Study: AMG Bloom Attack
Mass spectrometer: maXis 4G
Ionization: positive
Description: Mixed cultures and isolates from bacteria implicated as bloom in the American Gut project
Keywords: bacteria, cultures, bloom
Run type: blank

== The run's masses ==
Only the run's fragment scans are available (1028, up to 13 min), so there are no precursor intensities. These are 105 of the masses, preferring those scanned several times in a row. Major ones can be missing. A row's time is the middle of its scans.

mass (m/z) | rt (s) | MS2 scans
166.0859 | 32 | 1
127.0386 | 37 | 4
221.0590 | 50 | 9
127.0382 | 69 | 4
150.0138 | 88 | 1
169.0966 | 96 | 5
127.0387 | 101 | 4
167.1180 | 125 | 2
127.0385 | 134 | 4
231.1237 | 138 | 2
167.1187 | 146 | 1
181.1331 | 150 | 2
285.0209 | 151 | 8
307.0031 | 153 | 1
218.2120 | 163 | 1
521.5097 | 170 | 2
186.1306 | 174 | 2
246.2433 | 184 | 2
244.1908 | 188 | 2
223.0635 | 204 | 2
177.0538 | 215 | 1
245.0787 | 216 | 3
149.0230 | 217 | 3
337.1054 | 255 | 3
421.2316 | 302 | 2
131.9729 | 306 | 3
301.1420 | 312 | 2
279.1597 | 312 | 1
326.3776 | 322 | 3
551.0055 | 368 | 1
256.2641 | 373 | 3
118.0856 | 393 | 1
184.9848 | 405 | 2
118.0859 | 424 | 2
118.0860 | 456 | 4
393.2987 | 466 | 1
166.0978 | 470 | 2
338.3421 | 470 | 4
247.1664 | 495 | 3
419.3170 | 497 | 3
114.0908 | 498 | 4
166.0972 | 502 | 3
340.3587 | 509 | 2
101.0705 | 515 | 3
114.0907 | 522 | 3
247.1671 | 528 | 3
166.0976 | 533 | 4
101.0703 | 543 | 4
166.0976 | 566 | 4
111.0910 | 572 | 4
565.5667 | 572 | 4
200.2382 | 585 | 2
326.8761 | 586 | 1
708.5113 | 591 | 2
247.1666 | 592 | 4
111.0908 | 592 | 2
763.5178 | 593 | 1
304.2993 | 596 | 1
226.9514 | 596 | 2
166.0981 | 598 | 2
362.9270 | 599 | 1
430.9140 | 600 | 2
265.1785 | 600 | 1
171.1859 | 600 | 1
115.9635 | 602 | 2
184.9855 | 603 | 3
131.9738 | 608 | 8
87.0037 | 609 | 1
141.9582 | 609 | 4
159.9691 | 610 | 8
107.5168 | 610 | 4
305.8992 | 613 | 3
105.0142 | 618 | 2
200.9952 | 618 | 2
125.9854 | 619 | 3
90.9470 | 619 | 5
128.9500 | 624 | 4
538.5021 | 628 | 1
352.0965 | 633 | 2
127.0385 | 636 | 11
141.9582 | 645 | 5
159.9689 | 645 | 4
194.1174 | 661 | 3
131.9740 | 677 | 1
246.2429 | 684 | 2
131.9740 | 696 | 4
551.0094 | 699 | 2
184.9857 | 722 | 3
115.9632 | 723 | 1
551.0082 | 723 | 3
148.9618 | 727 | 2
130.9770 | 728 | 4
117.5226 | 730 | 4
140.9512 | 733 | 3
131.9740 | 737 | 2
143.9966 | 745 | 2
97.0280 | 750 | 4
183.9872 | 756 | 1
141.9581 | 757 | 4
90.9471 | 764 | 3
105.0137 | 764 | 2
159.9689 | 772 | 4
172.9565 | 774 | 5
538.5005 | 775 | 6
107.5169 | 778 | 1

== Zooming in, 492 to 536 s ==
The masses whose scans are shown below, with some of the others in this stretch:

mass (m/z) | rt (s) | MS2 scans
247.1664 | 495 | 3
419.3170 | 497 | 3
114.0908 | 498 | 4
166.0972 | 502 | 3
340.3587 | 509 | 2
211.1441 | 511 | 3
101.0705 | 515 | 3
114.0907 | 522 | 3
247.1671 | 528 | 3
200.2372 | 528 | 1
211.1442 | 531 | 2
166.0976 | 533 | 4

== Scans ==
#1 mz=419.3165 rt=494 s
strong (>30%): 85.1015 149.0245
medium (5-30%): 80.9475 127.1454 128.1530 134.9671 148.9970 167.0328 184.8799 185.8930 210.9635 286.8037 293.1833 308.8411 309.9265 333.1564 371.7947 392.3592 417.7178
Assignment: C26H43O4+; most likely C26H42O4 as [M+H]+. No structure assigned. Estimated probability 0.80. Class: Benzene and substituted derivatives.
Chance of each structure for C26H42O4 [M+H]+:
- 27% Diisononyl phthalate, CC(C)CCCCCCOC(=O)c1ccccc1C(=O)OCCCCCCC(C)C
- 5% Octyl decyl phthalate, CCCCCCCCCCOC(=O)c1ccccc1C(=O)OCCCCCCCC
- 4% 2-(15-methylheptadecoxycarbonyl)benzoic acid, CCC(C)CCCCCCCCCCCCCCOC(=O)c1ccccc1C(=O)O
- 4% Dinonyl phthalate, CCCCCCCCCOC(=O)c1ccccc1C(=O)OCCCCCCCCC
- 60% not listed
Peaks:
- 85.1015 C6H13+
- 149.0245 C8H5O3+
- 167.0328 C8H7O4+

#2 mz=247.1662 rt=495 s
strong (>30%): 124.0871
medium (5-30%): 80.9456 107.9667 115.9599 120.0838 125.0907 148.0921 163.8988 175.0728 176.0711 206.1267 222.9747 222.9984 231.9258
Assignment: Best ion formula, uncertain: C12H19N6+. This scan alone may not settle the call. Estimated probability 0.86.
Peaks:
- 124.0871 C6H10N3+
- 175.0728 C7H7N6+ loss of C5H12

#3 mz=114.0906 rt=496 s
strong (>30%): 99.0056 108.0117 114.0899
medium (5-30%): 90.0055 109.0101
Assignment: Best ion formula, uncertain: C6H12NO+. Some main peaks are unassigned, so the spectrum may be mixed.

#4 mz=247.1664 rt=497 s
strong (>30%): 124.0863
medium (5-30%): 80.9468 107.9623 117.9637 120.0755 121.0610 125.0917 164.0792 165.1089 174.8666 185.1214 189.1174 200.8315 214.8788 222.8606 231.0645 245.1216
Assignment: Best ion formula, uncertain: C12H19N6+. This scan alone may not settle the call. Estimated probability 0.86.
Peaks:
- 124.0863 C6H10N3+

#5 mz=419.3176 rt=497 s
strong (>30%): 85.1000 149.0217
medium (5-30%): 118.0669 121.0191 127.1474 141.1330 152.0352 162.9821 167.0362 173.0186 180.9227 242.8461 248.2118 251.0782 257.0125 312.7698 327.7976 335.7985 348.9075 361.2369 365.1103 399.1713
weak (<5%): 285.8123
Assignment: C26H43O4+; most likely C26H42O4 as [M+H]+. No structure assigned. Estimated probability 0.78. Class: Benzene and substituted derivatives.
Chance of each structure for C26H42O4 [M+H]+:
- 17% Diisononyl phthalate, CC(C)CCCCCCOC(=O)c1ccccc1C(=O)OCCCCCCC(C)C
- 5% Octyl decyl phthalate, CCCCCCCCCCOC(=O)c1ccccc1C(=O)OCCCCCCCC
- 3% 1-O-dodecyl 2-O-(4-methylpentyl) benzene-1,2-dicarboxylate, CCCCCCCCCCCCOC(=O)c1ccccc1C(=O)OCCCC(C)C
- 75% not listed
Peaks:
- 85.1000 C6H13+
- 127.1474 C9H19+
- 149.0217 C8H5O3+
- 361.2369 C22H33O4+ loss of C4H10

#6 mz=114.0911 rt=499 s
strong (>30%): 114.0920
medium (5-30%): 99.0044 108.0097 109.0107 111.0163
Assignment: Best ion formula, uncertain: C6H12NO+.

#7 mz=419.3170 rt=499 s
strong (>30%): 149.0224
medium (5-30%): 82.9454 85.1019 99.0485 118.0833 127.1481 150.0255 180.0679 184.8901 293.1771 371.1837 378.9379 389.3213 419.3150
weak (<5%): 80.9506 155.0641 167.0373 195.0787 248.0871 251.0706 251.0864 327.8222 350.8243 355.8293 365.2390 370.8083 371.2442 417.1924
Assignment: C26H43O4+; most likely C26H42O4 as [M+H]+. No structure assigned. Estimated probability 0.79. Class: Benzene and substituted derivatives.
Peaks:
- 85.1019 C6H13+
- 127.1481 C9H19+
- 149.0224 C8H5O3+
- 195.0787 C14H11O+
- 293.1771 C17H25O4+
- 419.3150 C26H43O4+ (precursor)

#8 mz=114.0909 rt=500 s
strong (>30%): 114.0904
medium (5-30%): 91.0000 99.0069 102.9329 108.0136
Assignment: The ion is C6H12NO+. This scan alone may not settle the call.

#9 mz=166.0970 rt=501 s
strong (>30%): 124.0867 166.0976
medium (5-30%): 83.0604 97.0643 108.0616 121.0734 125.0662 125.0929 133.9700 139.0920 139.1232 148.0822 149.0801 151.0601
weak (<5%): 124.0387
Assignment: C8H12N3O+; most likely C8H11N3O as [M+H]+. No structure assigned. Estimated probability 0.91. Class: Organonitrogen compounds. This scan alone may not settle the call.
Peaks:
- 83.0604 C4H7N2+ loss of C4H5NO
- 97.0643 C6H9O+ loss of C2H3N3
- 124.0867 C6H10N3+ loss of C2H2O
- 166.0976 C8H12N3O+ (precursor)

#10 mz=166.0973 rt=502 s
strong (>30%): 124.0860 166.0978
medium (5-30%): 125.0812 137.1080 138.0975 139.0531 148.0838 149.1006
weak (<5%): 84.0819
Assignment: C8H12N3O+; most likely C8H11N3O as [M+H]+. No structure assigned. This scan alone may not settle the call. Estimated probability 0.90.
Peaks:
- 84.0819 C5H10N+ loss of C3H2N2O
- 124.0860 C6H10N3+ loss of C2H2O
- 166.0978 C8H12N3O+ (precursor)

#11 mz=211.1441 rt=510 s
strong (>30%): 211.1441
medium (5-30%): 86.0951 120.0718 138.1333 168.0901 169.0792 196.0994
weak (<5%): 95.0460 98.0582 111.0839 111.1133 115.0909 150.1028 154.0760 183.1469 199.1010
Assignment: C11H19N2O2+; most likely C11H18N2O2 as [M+H]+. No structure assigned.

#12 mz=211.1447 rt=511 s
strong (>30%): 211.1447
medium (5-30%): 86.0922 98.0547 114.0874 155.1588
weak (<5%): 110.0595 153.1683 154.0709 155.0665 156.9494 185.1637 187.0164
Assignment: The ion is C11H19N2O2+. This scan alone may not settle the call.

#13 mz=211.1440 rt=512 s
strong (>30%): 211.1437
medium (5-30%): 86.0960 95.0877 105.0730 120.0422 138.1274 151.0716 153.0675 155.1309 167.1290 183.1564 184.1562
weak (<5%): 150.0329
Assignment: The ion is C11H19N2O2+. This scan alone may not settle the call.

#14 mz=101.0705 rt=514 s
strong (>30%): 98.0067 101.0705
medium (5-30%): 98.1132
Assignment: Best ion formula, uncertain: C4H9N2O+.

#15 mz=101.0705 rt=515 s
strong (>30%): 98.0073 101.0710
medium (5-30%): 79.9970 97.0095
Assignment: Best ion formula, uncertain: C4H9N2O+.

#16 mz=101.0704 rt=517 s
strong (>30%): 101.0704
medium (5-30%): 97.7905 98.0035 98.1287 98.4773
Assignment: Best ion formula, uncertain: C4H9N2O+. This scan alone may not settle the call.

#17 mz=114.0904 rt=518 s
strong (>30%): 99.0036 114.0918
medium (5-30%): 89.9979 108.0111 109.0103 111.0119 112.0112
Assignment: Best ion formula, uncertain: C6H12NO+.

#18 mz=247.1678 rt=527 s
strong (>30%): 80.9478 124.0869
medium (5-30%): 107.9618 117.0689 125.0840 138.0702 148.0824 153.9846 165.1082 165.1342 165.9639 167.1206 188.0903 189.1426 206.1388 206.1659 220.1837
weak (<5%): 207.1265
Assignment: Best ion formula, uncertain: C12H19N6+. This scan alone may not settle the call. Estimated probability 0.89.
Peaks:
- 124.0869 C6H10N3+
- 206.1388 C10H16N5+ loss of C2H3N

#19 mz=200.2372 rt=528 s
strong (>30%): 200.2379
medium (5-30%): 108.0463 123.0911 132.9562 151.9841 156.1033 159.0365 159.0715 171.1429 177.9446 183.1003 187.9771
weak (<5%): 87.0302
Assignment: Best ion formula, uncertain: C13H30N+. This scan alone may not settle the call.

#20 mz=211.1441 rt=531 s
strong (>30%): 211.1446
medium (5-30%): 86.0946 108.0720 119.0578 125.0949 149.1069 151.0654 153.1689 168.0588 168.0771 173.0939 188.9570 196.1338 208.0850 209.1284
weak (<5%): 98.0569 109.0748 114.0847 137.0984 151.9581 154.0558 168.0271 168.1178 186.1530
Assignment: The ion is C11H19N2O2+. This scan alone may not settle the call.

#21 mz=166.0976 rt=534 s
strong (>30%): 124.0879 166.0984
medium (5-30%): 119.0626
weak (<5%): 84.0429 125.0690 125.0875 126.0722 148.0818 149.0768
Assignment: C8H12N3O+; most likely C8H11N3O as [M+H]+. No structure assigned.

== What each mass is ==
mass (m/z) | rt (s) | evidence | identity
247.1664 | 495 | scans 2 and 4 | tentatively C12H19N6+
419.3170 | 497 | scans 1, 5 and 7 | probably C26H42O4 [M+H]+
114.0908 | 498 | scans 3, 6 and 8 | tentatively C6H12NO+ (the spectrum may be mixed)
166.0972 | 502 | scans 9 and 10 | probably C8H11N3O [M+H]+
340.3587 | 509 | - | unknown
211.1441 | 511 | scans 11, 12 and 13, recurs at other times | probably C11H18N2O2 [M+H]+ (perhaps background, or a peak's tail)
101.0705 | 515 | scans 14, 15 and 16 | tentatively C4H9N2O+
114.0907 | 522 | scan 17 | tentatively C6H12NO+
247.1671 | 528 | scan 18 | tentatively C12H19N6+
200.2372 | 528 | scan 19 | tentatively C13H30N+
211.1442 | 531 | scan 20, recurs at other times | probably C11H19N2O2+ (perhaps background, or a peak's tail)
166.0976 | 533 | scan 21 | probably C8H11N3O [M+H]+